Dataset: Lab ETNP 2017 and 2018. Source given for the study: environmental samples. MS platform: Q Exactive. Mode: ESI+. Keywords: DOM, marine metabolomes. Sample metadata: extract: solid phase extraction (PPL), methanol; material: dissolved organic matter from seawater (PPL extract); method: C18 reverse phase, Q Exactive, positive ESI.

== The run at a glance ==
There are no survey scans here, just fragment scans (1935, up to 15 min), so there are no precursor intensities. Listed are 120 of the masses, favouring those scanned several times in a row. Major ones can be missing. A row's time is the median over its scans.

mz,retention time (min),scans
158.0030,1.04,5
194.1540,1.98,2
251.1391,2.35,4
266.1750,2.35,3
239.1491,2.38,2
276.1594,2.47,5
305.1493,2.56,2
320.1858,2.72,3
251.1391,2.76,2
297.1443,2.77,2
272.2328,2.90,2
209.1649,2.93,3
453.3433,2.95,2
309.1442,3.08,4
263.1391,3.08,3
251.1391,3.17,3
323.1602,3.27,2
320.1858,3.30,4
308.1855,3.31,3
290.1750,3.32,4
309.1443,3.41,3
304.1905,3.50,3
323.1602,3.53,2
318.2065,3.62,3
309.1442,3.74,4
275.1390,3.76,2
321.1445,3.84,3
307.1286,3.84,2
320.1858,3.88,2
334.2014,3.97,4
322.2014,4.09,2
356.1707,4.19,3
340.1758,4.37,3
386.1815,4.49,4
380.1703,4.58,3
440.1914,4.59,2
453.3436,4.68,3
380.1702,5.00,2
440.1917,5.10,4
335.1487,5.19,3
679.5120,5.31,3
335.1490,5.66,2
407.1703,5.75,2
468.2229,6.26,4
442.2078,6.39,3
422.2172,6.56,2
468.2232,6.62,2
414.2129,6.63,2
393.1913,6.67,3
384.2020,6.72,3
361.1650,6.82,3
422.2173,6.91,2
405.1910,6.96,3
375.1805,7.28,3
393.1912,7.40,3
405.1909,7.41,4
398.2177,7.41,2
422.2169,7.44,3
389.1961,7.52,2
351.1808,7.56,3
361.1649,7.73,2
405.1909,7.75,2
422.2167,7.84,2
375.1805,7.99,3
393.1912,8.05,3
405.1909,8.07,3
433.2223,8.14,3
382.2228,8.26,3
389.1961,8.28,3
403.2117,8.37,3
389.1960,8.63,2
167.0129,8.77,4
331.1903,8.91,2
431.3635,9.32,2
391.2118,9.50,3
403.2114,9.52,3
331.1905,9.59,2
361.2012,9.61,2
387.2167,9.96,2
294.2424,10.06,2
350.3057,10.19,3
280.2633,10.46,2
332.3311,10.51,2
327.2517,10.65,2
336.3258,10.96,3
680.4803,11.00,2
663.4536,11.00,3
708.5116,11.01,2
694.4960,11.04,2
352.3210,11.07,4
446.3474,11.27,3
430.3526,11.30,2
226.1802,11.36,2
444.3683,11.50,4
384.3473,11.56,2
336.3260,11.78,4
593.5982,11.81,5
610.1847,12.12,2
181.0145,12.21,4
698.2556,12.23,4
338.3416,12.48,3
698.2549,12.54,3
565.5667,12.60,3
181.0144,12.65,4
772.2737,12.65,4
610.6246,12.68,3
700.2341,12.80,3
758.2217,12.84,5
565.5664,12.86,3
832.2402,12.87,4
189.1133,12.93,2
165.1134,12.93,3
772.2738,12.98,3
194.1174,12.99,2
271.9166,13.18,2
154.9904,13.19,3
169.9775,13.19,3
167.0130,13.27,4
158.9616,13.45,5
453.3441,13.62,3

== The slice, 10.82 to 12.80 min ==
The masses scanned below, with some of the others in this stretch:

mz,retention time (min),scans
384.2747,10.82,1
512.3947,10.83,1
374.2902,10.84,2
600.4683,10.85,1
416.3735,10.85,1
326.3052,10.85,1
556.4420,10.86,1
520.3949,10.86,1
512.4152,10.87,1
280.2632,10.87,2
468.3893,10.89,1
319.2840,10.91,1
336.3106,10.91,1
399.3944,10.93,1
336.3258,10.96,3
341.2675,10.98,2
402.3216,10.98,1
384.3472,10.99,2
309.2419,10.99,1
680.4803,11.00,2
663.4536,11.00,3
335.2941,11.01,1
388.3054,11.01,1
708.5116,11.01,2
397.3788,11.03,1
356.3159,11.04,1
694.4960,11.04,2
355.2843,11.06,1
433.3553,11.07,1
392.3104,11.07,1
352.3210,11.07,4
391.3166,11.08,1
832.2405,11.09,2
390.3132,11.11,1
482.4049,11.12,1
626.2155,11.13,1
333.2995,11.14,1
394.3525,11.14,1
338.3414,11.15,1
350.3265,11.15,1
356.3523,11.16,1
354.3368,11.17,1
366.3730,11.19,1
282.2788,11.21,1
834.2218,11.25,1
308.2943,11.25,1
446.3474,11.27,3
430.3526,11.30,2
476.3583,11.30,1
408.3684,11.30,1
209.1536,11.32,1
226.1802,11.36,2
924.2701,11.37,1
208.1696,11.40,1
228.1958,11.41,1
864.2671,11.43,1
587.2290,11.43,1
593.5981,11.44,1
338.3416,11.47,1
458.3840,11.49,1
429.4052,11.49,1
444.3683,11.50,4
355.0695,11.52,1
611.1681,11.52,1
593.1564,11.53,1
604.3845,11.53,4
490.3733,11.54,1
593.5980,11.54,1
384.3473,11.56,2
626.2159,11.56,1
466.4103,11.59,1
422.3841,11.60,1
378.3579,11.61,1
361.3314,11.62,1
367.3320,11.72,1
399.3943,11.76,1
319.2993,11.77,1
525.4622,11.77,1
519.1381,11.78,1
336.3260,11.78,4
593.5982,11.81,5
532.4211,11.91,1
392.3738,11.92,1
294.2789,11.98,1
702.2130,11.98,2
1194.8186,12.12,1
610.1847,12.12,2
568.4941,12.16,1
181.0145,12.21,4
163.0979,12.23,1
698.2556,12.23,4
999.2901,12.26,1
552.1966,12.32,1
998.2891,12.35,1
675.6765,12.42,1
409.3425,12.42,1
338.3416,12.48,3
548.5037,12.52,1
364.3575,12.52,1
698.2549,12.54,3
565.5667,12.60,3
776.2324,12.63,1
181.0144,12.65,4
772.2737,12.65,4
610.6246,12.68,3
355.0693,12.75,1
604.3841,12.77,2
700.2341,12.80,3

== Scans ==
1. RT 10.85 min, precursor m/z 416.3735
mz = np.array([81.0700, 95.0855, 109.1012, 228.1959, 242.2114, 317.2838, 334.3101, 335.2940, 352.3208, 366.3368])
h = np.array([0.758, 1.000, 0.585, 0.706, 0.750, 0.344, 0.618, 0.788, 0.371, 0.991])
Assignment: Best ion formula, uncertain: C24H50NO4+. Confidence 0.89.
Peaks: 81.0700 = C6H9+; 95.0855 = C7H11+; 109.1012 = C8H13+; 228.1959 = C13H26NO2+; 242.2114 = C14H28NO2+; 317.2838 = C22H37O+; 334.3101 = C22H40NO+; 335.2940 = C22H39O2+; 352.3208 = C22H42NO2+; 366.3368 = C23H44NO2+

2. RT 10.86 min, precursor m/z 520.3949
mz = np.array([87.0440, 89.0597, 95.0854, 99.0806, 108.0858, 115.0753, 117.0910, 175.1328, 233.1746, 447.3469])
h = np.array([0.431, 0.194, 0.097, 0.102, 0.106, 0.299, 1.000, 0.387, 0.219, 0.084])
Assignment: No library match. Ranked ion formulas (unconfirmed): C26H54N3O7+ 0.14. By mass alone: 117.0910 C6H13O2+, 115.0753 C6H11O2+, 99.0806 C6H11O+, 95.0854 C7H11+, 89.0597 C4H9O2+, 87.0440 C4H7O2+. Often a marker: 89.0597 (polyethylene glycol unit); isomers are possible.

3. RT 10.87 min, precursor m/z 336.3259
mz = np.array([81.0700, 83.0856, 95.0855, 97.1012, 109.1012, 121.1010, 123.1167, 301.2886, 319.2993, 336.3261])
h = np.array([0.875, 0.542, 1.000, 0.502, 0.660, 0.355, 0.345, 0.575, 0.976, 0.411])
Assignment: Likely formula C22H41NO ([M+H]+, ion C22H42NO+). Confidence 0.95.
Peaks: 81.0700 = C6H9+; 83.0856 = C6H11+; 95.0855 = C7H11+; 97.1012 = C7H13+; 109.1012 = C8H13+; 121.1010 = C9H13+; 123.1167 = C9H15+; 301.2886 = C22H37+ (loss of H2O + NH3); 319.2993 = C22H39O+ (loss of NH3); 336.3261 = C22H42NO+ precursor

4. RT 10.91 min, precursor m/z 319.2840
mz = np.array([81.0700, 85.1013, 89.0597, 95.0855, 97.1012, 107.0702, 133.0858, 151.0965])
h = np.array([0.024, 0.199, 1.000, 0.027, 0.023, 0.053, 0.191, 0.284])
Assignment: Tentative: Triethylene Glycol Monododecyl Ether (C18H38O4, [M+H]+), CCCCCCCCCCCCOCCOCCOCCO, or a close isomer. Branching and double-bond position are not determined by this spectrum.
Peaks: 85.1013 = C6H13+; 97.1012 = C7H13+; 107.0702 = C4H11O3+; 151.0965 = C6H15O4+

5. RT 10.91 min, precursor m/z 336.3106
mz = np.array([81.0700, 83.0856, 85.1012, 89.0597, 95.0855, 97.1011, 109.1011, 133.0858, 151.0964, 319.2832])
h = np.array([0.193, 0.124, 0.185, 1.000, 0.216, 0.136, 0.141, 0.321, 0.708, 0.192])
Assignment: Elutes with scan 4, and the two masses fit one molecule, C18H38O4, as [M+H]+ there and [M+NH4]+ here. [M+NH4]+ of C18H38O4; probably Triethylene Glycol Monododecyl Ether, CCCCCCCCCCCCOCCOCCOCCO or a near isomer. Confidence 0.78.
Peaks: 81.0700 = C6H9+; 83.0856 = C6H11+; 85.1012 = C6H13+; 95.0855 = C7H11+; 97.1011 = C7H13+; 109.1011 = C8H13+; 151.0964 = C6H15O4+; 319.2832 = C18H39O4+ (loss of NH3)

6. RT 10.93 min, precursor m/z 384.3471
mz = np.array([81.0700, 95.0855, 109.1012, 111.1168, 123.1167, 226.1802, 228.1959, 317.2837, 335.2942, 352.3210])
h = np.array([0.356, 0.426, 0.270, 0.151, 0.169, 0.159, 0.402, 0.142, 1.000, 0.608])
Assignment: Likely formula C23H45NO3 ([M+H]+, ion C23H46NO3+). Confidence 0.75.
Peaks: 81.0700 = C6H9+; 95.0855 = C7H11+; 109.1012 = C8H13+; 111.1168 = C8H15+; 123.1167 = C9H15+; 226.1802 = C13H24NO2+; 228.1959 = C13H26NO2+; 317.2837 = C22H37O+; 335.2942 = C22H39O2+; 352.3210 = C22H42NO2+ (loss of CH4O)

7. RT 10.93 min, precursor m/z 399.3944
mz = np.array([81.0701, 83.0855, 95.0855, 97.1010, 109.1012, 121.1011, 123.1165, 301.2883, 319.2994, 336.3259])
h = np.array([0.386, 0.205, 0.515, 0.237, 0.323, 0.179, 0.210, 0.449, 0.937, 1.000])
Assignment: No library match. Ranked ion formulas (unconfirmed): C24H51N2O2+ 0.33. By mass alone: 123.1165 C9H15+, 121.1011 C9H13+, 109.1012 C8H13+, 97.1010 C7H13+, 95.0855 C7H11+, 83.0855 C6H11+, 81.0701 C6H9+.

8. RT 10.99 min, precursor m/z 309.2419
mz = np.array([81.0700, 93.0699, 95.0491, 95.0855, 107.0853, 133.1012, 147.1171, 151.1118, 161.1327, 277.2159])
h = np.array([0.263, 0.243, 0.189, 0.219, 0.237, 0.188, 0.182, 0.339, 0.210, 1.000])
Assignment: Likely the lipid FA 18:3;O methyl ester (C19H32O3, [M+H]+). Confidence 0.75.
Peaks: 81.0700 = C6H9+; 93.0699 = C7H9+; 95.0491 = C6H7O+; 95.0855 = C7H11+; 107.0853 = C8H11+; 133.1012 = C10H13+; 147.1171 = C11H15+; 151.1118 = C10H15O+; 161.1327 = C12H17+; 277.2159 = C18H29O2+ (loss of CH4O)

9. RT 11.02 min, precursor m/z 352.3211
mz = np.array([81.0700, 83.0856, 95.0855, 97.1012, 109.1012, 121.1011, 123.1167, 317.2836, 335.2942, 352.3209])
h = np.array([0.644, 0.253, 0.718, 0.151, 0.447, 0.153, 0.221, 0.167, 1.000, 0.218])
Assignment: Composition C22H42NO2+; not identified further. Confidence 1.00.
Peaks: 81.0700 = C6H9+; 83.0856 = C6H11+; 95.0855 = C7H11+; 97.1012 = C7H13+; 109.1012 = C8H13+; 121.1011 = C9H13+; 123.1167 = C9H15+; 317.2836 = C22H37O+ (loss of H2O + NH3); 335.2942 = C22H39O2+ (loss of NH3); 352.3209 = C22H42NO2+ precursor

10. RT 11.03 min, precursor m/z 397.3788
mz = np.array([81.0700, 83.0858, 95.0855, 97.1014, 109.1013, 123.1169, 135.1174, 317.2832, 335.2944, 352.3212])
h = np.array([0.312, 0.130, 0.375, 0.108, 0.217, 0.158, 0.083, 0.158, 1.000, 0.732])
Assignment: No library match. Ranked ion formulas (unconfirmed): C24H49N2O2+ 0.62. If right, neutral C24H48N2O2, [M+H]+. If C24H49N2O2+: assigned ions: 352.3212 C22H42NO2+, 135.1174 C10H15+, 123.1169 C9H15+, 109.1013 C8H13+, 97.1014 C7H13+, 95.0855 C7H11+, 83.0858 C6H11+, 81.0700 C6H9+. Neutral losses: C2H7N to 352.3212.

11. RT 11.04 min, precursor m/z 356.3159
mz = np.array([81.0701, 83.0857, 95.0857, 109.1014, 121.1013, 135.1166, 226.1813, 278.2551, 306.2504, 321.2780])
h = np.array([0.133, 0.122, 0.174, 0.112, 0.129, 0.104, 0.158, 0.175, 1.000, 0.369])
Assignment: Composition C21H42NO3+; not identified further.

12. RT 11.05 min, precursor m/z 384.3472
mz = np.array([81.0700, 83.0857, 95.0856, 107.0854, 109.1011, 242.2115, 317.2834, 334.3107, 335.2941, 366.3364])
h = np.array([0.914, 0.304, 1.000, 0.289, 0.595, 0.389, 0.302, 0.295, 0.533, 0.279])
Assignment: Composition C23H46NO3+; not identified further. Confidence 1.00.
Peaks: 81.0700 = C6H9+; 83.0857 = C6H11+; 95.0856 = C7H11+; 107.0854 = C8H11+; 109.1011 = C8H13+; 242.2115 = C14H28NO2+; 317.2834 = C22H37O+; 334.3107 = C22H40NO+; 335.2941 = C22H39O2+; 366.3364 = C23H44NO2+ (loss of H2O)

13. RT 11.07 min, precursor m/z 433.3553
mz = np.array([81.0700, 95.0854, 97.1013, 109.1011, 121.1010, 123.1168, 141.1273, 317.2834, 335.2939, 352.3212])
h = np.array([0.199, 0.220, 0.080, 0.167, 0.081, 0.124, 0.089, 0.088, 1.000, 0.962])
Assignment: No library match. No formula scored well. By mass alone: 141.1273 C9H17O+, 123.1168 C9H15+, 121.1010 C9H13+, 109.1011 C8H13+, 97.1013 C7H13+, 95.0854 C7H11+, 81.0700 C6H9+.

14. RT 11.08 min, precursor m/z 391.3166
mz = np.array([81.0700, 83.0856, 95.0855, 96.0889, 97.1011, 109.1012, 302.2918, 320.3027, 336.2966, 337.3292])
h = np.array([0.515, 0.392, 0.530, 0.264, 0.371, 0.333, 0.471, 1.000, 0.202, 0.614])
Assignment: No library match. No formula scored well. By mass alone: 109.1012 C8H13+, 97.1011 C7H13+, 95.0855 C7H11+, 83.0856 C6H11+, 81.0700 C6H9+.

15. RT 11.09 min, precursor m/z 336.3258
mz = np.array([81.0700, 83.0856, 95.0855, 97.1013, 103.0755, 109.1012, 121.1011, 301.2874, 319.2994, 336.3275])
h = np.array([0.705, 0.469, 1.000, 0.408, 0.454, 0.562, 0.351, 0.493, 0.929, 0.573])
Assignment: Composition C22H42NO+; not identified further. Confidence 0.99.
Peaks: 81.0700 = C6H9+; 83.0856 = C6H11+; 95.0855 = C7H11+; 97.1013 = C7H13+; 109.1012 = C8H13+; 121.1011 = C9H13+; 319.2994 = C22H39O+ (loss of NH3); 336.3275 = C22H42NO+ precursor

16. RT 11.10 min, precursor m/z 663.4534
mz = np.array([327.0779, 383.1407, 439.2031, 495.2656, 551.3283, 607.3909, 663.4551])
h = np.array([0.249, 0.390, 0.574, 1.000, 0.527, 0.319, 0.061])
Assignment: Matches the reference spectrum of Tris(2,4-di-tert-butylphenyl)phosphate. Formula C42H63O4P, ion [M+H]+, structure CC(C)(C)c1ccc(OP(=O)(Oc2ccc(C(C)(C)C)cc2C(C)(C)C)Oc2ccc(C(C)(C)C)cc2C(C)(C)C)c(C(C)(C)C)c1.
Peaks: 383.1407 = C22H24O4P+; 439.2031 = C26H32O4P+; 495.2656 = C30H40O4P+; 551.3283 = C34H48O4P+; 607.3909 = C38H56O4P+ (loss of C4H8); 663.4551 = C42H64O4P+ precursor

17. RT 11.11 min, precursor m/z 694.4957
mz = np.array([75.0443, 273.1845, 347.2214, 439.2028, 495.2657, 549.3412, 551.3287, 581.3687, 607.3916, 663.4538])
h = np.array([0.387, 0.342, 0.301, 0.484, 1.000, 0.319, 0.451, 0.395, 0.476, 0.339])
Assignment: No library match. No formula scored well. Neutral losses: CH5N to 663.4538. By mass alone: 75.0443 C3H7O2+.

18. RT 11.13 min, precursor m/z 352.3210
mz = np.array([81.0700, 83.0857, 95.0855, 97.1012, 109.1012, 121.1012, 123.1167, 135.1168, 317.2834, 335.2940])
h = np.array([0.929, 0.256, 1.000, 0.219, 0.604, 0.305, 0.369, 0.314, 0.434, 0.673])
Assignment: Composition C22H42NO2+; not identified further. Confidence 1.00.
Peaks: 81.0700 = C6H9+; 83.0857 = C6H11+; 95.0855 = C7H11+; 97.1012 = C7H13+; 109.1012 = C8H13+; 121.1012 = C9H13+; 123.1167 = C9H15+; 135.1168 = C10H15+; 317.2834 = C22H37O+ (loss of H2O + NH3); 335.2940 = C22H39O2+ (loss of NH3)

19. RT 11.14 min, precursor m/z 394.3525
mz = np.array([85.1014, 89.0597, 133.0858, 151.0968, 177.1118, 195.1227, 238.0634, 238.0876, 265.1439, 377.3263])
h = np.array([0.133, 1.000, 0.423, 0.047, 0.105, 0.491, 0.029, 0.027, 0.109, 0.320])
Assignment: Likely formula C21H44O5 ([M+NH4]+, ion C21H48NO5+). Confidence 0.94. Class: Organooxygen compounds.
Structure candidates for C21H44O5 [M+NH4]+, most likely first: 2-[2-[2-(2-tridecoxyethoxy)ethoxy]ethoxy]ethanol, CCCCCCCCCCCCCOCCOCCOCCOCCO (0.13); 2-[2-[2-(2-tridecan-7-yloxyethoxy)ethoxy]ethoxy]ethanol, CCCCCCC(CCCCCC)OCCOCCOCCOCCO (0.06); CCCCCCCCCCCC(C)OCCOCCOCCOCCO (in silico) (0.04); something else (0.77)
Peaks: 85.1014 = C6H13+; 151.0968 = C6H15O4+; 195.1227 = C8H19O5+; 377.3263 = C21H45O5+ (loss of NH3)

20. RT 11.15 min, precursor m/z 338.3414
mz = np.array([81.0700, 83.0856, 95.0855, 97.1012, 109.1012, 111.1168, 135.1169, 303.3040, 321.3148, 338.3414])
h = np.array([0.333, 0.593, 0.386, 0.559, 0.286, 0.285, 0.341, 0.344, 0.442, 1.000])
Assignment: Composition C22H44NO+; not identified further. Confidence 1.00.
Peaks: 81.0700 = C6H9+; 83.0856 = C6H11+; 95.0855 = C7H11+; 97.1012 = C7H13+; 109.1012 = C8H13+; 111.1168 = C8H15+; 135.1169 = C10H15+; 303.3040 = C22H39+ (loss of H2O + NH3); 321.3148 = C22H41O+ (loss of NH3); 338.3414 = C22H44NO+ precursor

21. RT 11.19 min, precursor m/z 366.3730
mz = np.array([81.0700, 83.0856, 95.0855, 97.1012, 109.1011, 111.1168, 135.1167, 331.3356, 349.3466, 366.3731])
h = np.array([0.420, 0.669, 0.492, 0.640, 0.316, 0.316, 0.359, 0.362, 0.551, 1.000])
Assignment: Likely formula C24H47NO ([M+H]+, ion C24H48NO+). Confidence 0.93. Class: Fatty Acyls.
Peaks: 81.0700 = C6H9+; 83.0856 = C6H11+; 95.0855 = C7H11+; 97.1012 = C7H13+; 109.1011 = C8H13+; 111.1168 = C8H15+; 135.1167 = C10H15+; 331.3356 = C24H43+ (loss of H2O + NH3); 349.3466 = C24H45O+ (loss of NH3); 366.3731 = C24H48NO+ precursor

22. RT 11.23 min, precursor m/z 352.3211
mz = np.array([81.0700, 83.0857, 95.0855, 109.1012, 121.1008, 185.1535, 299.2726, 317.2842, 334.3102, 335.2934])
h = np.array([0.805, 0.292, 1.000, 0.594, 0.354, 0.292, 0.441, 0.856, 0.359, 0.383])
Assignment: Composition C22H42NO2+; not identified further. Confidence 1.00.
Peaks: 81.0700 = C6H9+; 83.0857 = C6H11+; 95.0855 = C7H11+; 109.1012 = C8H13+; 121.1008 = C9H13+; 185.1535 = C11H21O2+; 299.2726 = C22H35+ (loss of 2 H2O + NH3); 317.2842 = C22H37O+ (loss of H2O + NH3); 334.3102 = C22H40NO+ (loss of H2O); 335.2934 = C22H39O2+ (loss of NH3)

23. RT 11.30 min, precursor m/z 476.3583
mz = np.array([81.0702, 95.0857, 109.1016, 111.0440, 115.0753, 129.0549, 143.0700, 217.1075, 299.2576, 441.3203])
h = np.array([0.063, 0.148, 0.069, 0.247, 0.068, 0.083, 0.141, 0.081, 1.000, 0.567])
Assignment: Best ion formula, uncertain: C25H50NO7+.
Peaks: 81.0702 = C6H9+; 95.0857 = C7H11+; 109.1016 = C8H13+; 111.0440 = C6H7O2+; 115.0753 = C6H11O2+; 129.0549 = C6H9O3+; 143.0700 = C7H11O3+; 217.1075 = C10H17O5+; 299.2576 = C18H35O3+; 441.3203 = C25H45O6+ (loss of H2O + NH3)

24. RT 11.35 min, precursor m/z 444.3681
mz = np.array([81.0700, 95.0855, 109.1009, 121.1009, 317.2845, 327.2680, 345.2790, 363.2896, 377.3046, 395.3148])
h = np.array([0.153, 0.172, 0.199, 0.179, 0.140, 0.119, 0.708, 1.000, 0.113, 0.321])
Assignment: Likely formula C25H46O5 ([M+NH4]+, ion C25H50NO5+). Confidence 0.97.
Peaks: 81.0700 = C6H9+; 95.0855 = C7H11+; 109.1009 = C8H13+; 121.1009 = C9H13+; 317.2845 = C22H37O+; 327.2680 = C23H35O+; 345.2790 = C23H37O2+; 363.2896 = C23H39O3+; 377.3046 = C24H41O3+; 395.3148 = C24H43O4+

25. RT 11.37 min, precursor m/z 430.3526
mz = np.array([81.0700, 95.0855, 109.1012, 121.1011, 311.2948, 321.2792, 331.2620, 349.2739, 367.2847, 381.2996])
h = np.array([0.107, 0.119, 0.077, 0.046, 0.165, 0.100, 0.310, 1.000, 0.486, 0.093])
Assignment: Composition C24H48NO5+; not identified further. Confidence 1.00.
Peaks: 81.0700 = C6H9+; 95.0855 = C7H11+; 109.1012 = C8H13+; 121.1011 = C9H13+; 311.2948 = C20H39O2+; 321.2792 = C21H37O2+; 331.2620 = C22H35O2+; 349.2739 = C22H37O3+; 367.2847 = C22H39O4+; 381.2996 = C23H41O4+

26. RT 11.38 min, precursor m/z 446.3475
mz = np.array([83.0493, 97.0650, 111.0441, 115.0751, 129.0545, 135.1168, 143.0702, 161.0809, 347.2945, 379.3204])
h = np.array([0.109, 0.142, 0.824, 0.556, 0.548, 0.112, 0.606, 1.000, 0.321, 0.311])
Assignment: Likely formula C24H44O6 ([M+NH4]+, ion C24H48NO6+). Confidence 0.97. Class: Fatty Acyls.
Peaks: 83.0493 = C5H7O+; 97.0650 = C6H9O+; 111.0441 = C6H7O2+; 115.0751 = C6H11O2+; 129.0545 = C6H9O3+; 135.1168 = C10H15+; 143.0702 = C7H11O3+; 161.0809 = C7H13O4+; 347.2945 = C23H39O2+

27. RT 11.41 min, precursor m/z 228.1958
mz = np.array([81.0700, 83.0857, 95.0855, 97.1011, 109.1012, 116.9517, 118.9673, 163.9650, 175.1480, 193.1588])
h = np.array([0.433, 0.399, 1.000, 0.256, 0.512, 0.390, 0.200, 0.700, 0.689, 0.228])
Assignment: Composition C13H26NO2+; not identified further. Confidence 0.99.
Peaks: 81.0700 = C6H9+; 83.0857 = C6H11+; 95.0855 = C7H11+; 97.1011 = C7H13+; 109.1012 = C8H13+; 175.1480 = C13H19+ (loss of 2 H2O + NH3); 193.1588 = C13H21O+ (loss of H2O + NH3)

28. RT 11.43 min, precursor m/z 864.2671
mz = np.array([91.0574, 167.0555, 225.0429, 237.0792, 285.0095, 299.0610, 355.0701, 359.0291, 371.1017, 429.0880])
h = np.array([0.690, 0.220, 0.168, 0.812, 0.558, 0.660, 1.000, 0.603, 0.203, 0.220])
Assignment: Likely siloxane background ion. Confidence 0.95.

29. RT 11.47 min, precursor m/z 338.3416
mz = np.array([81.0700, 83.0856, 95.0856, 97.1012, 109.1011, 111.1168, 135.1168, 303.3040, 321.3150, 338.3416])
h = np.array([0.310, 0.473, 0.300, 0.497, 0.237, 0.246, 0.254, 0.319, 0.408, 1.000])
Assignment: Composition C22H44NO+; not identified further. Confidence 1.00.
Peaks: 81.0700 = C6H9+; 83.0856 = C6H11+; 95.0856 = C7H11+; 97.1012 = C7H13+; 109.1011 = C8H13+; 111.1168 = C8H15+; 135.1168 = C10H15+; 303.3040 = C22H39+ (loss of H2O + NH3); 321.3150 = C22H41O+ (loss of NH3); 338.3416 = C22H44NO+ precursor

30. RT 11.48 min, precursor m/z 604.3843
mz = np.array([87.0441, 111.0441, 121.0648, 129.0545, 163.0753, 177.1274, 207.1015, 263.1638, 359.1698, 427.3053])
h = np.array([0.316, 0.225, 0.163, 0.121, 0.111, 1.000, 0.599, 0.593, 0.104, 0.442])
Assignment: [M+NH4]+ of C34H50O8, probably Cc1cc(CCC(=O)OCCOCCOCCOC(=O)CCc2cc(C)c(O)c(C(C)(C)C)c2)cc(C(C)(C)C)c1O. Confidence 0.81.
Structure candidates for C34H50O8 [M+NH4]+, most likely first: Cc1cc(CCC(=O)OCCOCCOCCOC(=O)CCc2cc(C)c(O)c(C(C)(C)C)c2)cc(C(C)(C)C)c1O (0.81); something else (0.19)
Peaks: 87.0441 = C4H7O2+; 111.0441 = C6H7O2+; 121.0648 = C8H9O+; 129.0545 = C6H9O3+; 163.0753 = C10H11O2+; 177.1274 = C12H17O+; 207.1015 = C12H15O3+; 263.1638 = C16H23O3+; 359.1698 = C17H27O8+; 427.3053 = C24H43O6+

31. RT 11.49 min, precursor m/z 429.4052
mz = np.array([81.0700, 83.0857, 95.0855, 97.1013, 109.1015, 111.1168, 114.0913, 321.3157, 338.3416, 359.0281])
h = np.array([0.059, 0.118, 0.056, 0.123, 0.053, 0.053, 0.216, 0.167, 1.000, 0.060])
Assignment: Best ion formula, uncertain: C25H53N2O3+. Confidence 0.78.
Peaks: 81.0700 = C6H9+; 83.0857 = C6H11+; 95.0855 = C7H11+; 97.1013 = C7H13+; 109.1015 = C8H13+; 111.1168 = C8H15+; 114.0913 = C6H12NO+; 321.3157 = C22H41O+; 338.3416 = C22H44NO+ (loss of C3H9NO2)

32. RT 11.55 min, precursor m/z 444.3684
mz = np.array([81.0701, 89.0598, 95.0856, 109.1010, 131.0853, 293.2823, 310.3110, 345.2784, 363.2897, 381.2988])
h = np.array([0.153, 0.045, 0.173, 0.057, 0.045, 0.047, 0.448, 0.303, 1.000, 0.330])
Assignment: Composition C25H50NO5+; not identified further. Confidence 0.93.
Peaks: 81.0701 = C6H9+; 95.0856 = C7H11+; 109.1010 = C8H13+; 131.0853 = C10H11+; 310.3110 = C20H40NO+; 345.2784 = C23H37O2+; 363.2897 = C23H39O3+; 381.2988 = C23H41O4+

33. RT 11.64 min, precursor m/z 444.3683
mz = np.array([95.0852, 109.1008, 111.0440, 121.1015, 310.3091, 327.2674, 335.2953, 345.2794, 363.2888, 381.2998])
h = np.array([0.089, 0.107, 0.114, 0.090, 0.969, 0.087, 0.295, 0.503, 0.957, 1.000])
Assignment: Composition C25H50NO5+; not identified further. Confidence 0.93.
Peaks: 95.0852 = C7H11+; 109.1008 = C8H13+; 111.0440 = C6H7O2+; 121.1015 = C9H13+; 310.3091 = C20H40NO+; 327.2674 = C23H35O+; 335.2953 = C22H39O2+; 345.2794 = C23H37O2+; 363.2888 = C23H39O3+; 381.2998 = C23H41O4+

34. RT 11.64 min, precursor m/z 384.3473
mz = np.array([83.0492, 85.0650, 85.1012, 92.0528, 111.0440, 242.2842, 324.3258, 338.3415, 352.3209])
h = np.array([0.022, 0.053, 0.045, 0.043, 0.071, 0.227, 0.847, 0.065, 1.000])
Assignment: Likely formula C23H45NO3 ([M+H]+, ion C23H46NO3+). Confidence 0.99.
Peaks: 85.0650 = C5H9O+; 85.1012 = C6H13+; 111.0440 = C6H7O2+; 242.2842 = C16H36N+; 324.3258 = C21H42NO+ (loss of C2H4O2); 338.3415 = C22H44NO+ (loss of CH2O2); 352.3209 = C22H42NO2+ (loss of CH4O)

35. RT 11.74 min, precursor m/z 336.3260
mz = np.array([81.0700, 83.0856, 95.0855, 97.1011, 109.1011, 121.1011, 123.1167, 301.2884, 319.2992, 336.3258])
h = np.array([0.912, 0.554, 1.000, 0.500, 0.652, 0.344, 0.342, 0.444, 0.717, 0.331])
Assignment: Composition C22H42NO+; not identified further. Confidence 0.99.
Peaks: 81.0700 = C6H9+; 83.0856 = C6H11+; 95.0855 = C7H11+; 97.1011 = C7H13+; 109.1011 = C8H13+; 121.1011 = C9H13+; 123.1167 = C9H15+; 301.2884 = C22H37+ (loss of H2O + NH3); 319.2992 = C22H39O+ (loss of NH3); 336.3258 = C22H42NO+ precursor

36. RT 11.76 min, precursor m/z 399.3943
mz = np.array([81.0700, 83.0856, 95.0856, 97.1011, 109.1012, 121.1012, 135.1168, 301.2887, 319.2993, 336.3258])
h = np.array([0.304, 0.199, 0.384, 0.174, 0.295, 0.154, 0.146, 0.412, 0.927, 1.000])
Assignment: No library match. Ranked ion formulas (unconfirmed): C24H51N2O2+ 0.34. By mass alone: 135.1168 C10H15+, 121.1012 C9H13+, 109.1012 C8H13+, 97.1011 C7H13+, 95.0856 C7H11+, 83.0856 C6H11+, 81.0700 C6H9+.

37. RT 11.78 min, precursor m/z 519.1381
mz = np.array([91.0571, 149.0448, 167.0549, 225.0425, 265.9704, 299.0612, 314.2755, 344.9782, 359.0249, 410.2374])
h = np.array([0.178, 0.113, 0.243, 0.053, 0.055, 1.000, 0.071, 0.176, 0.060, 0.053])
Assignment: Likely siloxane background ion. Confidence 0.95.

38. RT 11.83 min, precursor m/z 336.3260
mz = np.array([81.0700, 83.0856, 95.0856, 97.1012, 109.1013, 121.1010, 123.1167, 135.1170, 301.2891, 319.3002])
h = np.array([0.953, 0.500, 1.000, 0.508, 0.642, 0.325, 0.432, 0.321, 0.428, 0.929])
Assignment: Composition C22H42NO+; not identified further. Confidence 0.99.
Peaks: 81.0700 = C6H9+; 83.0856 = C6H11+; 95.0856 = C7H11+; 97.1012 = C7H13+; 109.1013 = C8H13+; 121.1010 = C9H13+; 123.1167 = C9H15+; 135.1170 = C10H15+; 301.2891 = C22H37+ (loss of H2O + NH3); 319.3002 = C22H39O+ (loss of NH3)

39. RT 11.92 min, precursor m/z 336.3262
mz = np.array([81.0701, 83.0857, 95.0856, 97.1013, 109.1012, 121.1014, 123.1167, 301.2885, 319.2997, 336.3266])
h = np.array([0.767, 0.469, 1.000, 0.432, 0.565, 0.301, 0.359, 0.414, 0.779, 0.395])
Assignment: Composition C22H42NO+; not identified further. Confidence 0.99.
Peaks: 81.0701 = C6H9+; 83.0857 = C6H11+; 95.0856 = C7H11+; 97.1013 = C7H13+; 109.1012 = C8H13+; 121.1014 = C9H13+; 123.1167 = C9H15+; 301.2885 = C22H37+ (loss of H2O + NH3); 319.2997 = C22H39O+ (loss of NH3); 336.3266 = C22H42NO+ precursor

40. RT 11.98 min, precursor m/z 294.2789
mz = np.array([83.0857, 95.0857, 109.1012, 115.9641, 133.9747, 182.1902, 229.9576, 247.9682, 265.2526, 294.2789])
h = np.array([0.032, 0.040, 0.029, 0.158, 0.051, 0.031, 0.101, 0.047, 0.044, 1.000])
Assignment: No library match. No formula scored well. By mass alone: 109.1012 C8H13+, 95.0857 C7H11+, 83.0857 C6H11+.

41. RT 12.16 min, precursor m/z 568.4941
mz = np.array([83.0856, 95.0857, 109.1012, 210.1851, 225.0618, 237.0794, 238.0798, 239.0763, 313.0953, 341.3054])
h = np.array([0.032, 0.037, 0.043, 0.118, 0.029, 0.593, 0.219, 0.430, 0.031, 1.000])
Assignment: Composition C34H66NO5+; not identified further. A better scan would help confirm this.

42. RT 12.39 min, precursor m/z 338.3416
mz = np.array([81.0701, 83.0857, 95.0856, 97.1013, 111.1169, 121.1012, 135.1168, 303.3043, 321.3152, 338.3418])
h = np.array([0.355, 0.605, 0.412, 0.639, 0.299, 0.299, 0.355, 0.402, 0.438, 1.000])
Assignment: Composition C22H44NO+; not identified further. May be an in-source fragment. Confidence 1.00.
Peaks: 81.0701 = C6H9+; 83.0857 = C6H11+; 95.0856 = C7H11+; 97.1013 = C7H13+; 111.1169 = C8H15+; 121.1012 = C9H13+; 135.1168 = C10H15+; 303.3043 = C22H39+ (loss of H2O + NH3); 321.3152 = C22H41O+ (loss of NH3); 338.3418 = C22H44NO+ precursor

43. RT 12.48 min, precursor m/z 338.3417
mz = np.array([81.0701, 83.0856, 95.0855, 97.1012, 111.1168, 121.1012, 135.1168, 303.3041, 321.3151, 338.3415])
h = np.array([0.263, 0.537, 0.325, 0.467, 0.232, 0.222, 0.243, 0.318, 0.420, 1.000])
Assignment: Composition C22H44NO+; not identified further. May be an in-source fragment. Confidence 1.00.
Peaks: 81.0701 = C6H9+; 83.0856 = C6H11+; 95.0855 = C7H11+; 97.1012 = C7H13+; 111.1168 = C8H15+; 121.1012 = C9H13+; 135.1168 = C10H15+; 303.3041 = C22H39+ (loss of H2O + NH3); 321.3151 = C22H41O+ (loss of NH3); 338.3415 = C22H44NO+ precursor

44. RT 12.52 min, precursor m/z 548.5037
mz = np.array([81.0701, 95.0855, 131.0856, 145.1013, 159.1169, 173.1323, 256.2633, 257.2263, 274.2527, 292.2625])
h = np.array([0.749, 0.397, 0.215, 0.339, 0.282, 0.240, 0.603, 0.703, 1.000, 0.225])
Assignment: Tentatively the lipid Cer 35:3;O2 (C35H65NO3, [M+H]+). Confidence 0.83.
Peaks: 81.0701 = C6H9+; 95.0855 = C7H11+; 131.0856 = C10H11+; 145.1013 = C11H13+; 159.1169 = C12H15+; 173.1323 = C13H17+; 256.2633 = C16H34NO+; 257.2263 = C19H29+; 274.2527 = C19H32N+; 292.2625 = C19H34NO+

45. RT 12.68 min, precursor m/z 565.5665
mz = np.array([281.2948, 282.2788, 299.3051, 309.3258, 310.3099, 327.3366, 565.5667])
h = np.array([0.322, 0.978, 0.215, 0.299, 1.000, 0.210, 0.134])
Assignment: Composition C36H73N2O2+; not identified further. Confidence 1.00. Class: Fatty Acyls.
Peaks: 281.2948 = C18H37N2+; 282.2788 = C18H36NO+; 299.3051 = C18H39N2O+; 309.3258 = C20H41N2+; 310.3099 = C20H40NO+; 327.3366 = C20H43N2O+; 565.5667 = C36H73N2O2+ precursor

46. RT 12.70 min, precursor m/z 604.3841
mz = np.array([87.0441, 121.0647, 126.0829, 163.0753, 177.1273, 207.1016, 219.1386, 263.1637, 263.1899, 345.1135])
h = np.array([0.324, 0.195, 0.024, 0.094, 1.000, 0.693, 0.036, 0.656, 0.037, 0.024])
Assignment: [M+NH4]+ of C34H50O8, probably Cc1cc(CCC(=O)OCCOCCOCCOC(=O)CCc2cc(C)c(O)c(C(C)(C)C)c2)cc(C(C)(C)C)c1O. Confidence 0.85.
Structure candidates for C34H50O8 [M+NH4]+, most likely first: Cc1cc(CCC(=O)OCCOCCOCCOC(=O)CCc2cc(C)c(O)c(C(C)(C)C)c2)cc(C(C)(C)C)c1O (0.85); something else (0.15)
Peaks: 87.0441 = C4H7O2+; 121.0647 = C8H9O+; 163.0753 = C10H11O2+; 177.1273 = C12H17O+; 207.1016 = C12H15O3+; 263.1637 = C16H23O3+

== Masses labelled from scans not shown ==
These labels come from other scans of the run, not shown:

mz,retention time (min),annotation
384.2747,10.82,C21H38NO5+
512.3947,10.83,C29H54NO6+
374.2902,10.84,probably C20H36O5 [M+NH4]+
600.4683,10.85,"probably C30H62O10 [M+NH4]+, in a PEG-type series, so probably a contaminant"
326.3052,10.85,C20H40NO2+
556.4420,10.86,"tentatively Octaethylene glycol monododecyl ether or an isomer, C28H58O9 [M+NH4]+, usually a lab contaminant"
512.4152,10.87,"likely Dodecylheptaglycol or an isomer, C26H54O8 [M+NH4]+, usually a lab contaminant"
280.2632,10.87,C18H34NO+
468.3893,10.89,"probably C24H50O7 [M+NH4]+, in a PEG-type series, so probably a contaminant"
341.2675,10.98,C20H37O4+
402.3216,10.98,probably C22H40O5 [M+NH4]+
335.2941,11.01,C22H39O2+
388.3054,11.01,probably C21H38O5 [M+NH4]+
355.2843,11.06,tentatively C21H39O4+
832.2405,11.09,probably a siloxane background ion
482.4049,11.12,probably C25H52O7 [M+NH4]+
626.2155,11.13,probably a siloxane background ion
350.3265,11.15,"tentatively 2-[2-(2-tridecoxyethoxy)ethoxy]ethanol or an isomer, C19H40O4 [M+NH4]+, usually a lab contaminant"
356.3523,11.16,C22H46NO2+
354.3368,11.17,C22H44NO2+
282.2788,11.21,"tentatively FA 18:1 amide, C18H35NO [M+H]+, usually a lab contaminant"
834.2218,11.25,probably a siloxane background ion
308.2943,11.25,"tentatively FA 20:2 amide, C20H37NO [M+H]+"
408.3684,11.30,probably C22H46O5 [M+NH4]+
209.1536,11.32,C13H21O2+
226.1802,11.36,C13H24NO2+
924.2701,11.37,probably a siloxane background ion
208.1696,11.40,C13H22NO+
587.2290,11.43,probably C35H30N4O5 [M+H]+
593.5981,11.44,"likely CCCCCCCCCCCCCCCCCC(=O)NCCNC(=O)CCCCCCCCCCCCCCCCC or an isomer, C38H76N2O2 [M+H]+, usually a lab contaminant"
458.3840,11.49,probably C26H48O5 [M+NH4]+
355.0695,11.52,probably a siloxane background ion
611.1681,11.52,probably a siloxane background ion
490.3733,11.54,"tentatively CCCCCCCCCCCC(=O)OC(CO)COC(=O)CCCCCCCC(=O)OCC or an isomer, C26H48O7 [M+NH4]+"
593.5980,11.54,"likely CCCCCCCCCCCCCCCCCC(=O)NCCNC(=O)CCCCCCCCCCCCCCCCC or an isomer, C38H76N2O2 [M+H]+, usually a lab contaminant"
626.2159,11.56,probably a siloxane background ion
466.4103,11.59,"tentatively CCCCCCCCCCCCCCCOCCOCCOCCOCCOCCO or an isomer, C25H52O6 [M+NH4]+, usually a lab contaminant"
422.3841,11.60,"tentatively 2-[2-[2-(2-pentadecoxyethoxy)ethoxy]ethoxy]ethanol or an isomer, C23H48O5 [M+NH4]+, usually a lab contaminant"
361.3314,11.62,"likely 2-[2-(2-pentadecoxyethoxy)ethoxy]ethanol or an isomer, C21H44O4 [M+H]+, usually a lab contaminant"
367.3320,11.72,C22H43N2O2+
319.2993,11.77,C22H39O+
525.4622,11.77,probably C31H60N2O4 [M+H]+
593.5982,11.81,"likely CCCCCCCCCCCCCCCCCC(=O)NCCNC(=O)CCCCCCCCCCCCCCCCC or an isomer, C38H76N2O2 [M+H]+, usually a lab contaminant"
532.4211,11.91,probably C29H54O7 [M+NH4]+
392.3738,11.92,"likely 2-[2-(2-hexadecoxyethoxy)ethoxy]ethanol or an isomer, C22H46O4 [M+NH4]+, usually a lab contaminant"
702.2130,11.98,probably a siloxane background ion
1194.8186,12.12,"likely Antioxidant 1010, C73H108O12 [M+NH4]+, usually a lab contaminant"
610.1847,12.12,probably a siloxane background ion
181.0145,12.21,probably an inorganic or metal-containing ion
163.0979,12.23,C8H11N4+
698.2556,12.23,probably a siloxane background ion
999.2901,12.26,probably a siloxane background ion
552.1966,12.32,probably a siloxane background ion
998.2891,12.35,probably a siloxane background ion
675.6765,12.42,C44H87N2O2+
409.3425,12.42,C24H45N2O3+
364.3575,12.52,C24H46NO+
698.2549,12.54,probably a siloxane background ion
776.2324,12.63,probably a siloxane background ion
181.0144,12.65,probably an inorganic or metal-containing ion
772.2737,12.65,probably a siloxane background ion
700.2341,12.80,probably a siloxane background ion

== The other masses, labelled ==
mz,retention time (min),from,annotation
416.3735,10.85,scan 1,tentatively C24H50NO4+
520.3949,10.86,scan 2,unknown
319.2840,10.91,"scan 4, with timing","probably [M+H]+ of the molecule that gives 336.3106 (likely Triethylene Glycol Monododecyl Ether or an isomer), usually a lab contaminant"
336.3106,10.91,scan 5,"likely Triethylene Glycol Monododecyl Ether or an isomer, C18H38O4 [M+NH4]+, usually a lab contaminant"
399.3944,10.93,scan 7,unknown
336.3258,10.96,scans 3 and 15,probably C22H41NO [M+H]+
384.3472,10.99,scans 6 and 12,probably C23H45NO3 [M+H]+
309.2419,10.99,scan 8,"likely FA 18:3;O methyl ester, C19H32O3 [M+H]+"
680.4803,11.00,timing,"probably [M+NH4]+ of the molecule that gives 663.4536 (putatively Tris(2,4-di-tert-butylphenyl)phosphate), usually a lab contaminant"
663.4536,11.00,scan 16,"putatively Tris(2,4-di-tert-butylphenyl)phosphate, C42H63O4P [M+H]+, usually a lab contaminant"
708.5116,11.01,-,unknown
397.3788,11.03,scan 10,unknown
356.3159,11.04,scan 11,probably C21H42NO3+
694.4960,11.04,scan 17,unknown
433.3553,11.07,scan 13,unknown
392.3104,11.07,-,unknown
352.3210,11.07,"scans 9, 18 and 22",C22H42NO2+
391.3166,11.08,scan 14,unknown
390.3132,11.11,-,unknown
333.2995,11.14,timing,"probably [M+H]+ of the molecule that gives 350.3265 (tentatively 2-[2-(2-tridecoxyethoxy)ethoxy]ethanol or an isomer), usually a lab contaminant"
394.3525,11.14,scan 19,probably C21H44O5 [M+NH4]+
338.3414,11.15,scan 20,C22H44NO+
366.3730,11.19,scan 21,probably C24H47NO [M+H]+
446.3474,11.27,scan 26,probably C24H44O6 [M+NH4]+
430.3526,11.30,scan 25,C24H48NO5+
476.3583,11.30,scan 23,tentatively C25H50NO7+
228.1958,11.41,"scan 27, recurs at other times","C13H26NO2+ (perhaps background, or a peak's tail)"
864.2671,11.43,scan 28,probably a siloxane background ion
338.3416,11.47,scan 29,C22H44NO+
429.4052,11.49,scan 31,tentatively C25H53N2O3+
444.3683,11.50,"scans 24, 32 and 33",probably C25H46O5 [M+NH4]+
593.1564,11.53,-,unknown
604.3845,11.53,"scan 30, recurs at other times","likely Cc1cc(CCC(=O)OCCOCCOCCOC(=O)CCc2cc(C)c(O)c(C(C)(C)C)c2)cc(C(C)(C)C)c1O, C34H50O8 [M+NH4]+, usually a lab contaminant (perhaps background, or a peak's tail)"
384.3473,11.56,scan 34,probably C23H45NO3 [M+H]+
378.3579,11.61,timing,"probably [M+NH4]+ of the molecule that gives 361.3314 (likely 2-[2-(2-pentadecoxyethoxy)ethoxy]ethanol or an isomer), usually a lab contaminant"
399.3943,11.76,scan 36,unknown
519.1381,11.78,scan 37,probably a siloxane background ion
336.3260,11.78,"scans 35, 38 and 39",C22H42NO+
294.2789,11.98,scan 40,unknown
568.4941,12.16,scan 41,probably C34H66NO5+
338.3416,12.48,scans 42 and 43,C22H44NO+
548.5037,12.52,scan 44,"tentatively Cer 35:3;O2, C35H65NO3 [M+H]+"
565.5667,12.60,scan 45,C36H73N2O2+
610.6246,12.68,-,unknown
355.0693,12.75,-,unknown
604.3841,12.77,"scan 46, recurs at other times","likely Cc1cc(CCC(=O)OCCOCCOCCOC(=O)CCc2cc(C)c(O)c(C(C)(C)C)c2)cc(C(C)(C)C)c1O, C34H50O8 [M+NH4]+, usually a lab contaminant (perhaps background, or a peak's tail)"

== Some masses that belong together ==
- At 10.91 min, 2 masses probably come from one molecule, likely Triethylene Glycol Monododecyl Ether or an isomer (C18H38O4), usually a lab contaminant: 336.3106 [M+NH4]+ and 319.2840 [M+H]+.
- At 11.00 min, 2 masses probably come from one molecule, putatively Tris(2,4-di-tert-butylphenyl)phosphate (C42H63O4P), usually a lab contaminant: 663.4536 [M+H]+ and 680.4803 [M+NH4]+.
- At 11.15 min, 2 masses probably come from one molecule, tentatively 2-[2-(2-tridecoxyethoxy)ethoxy]ethanol or an isomer (C19H40O4), usually a lab contaminant: 350.3265 [M+NH4]+ and 333.2995 [M+H]+.
- At 11.62 min, 2 masses probably come from one molecule, likely 2-[2-(2-pentadecoxyethoxy)ethoxy]ethanol or an isomer (C21H44O4), usually a lab contaminant: 361.3314 [M+H]+ and 378.3579 [M+NH4]+.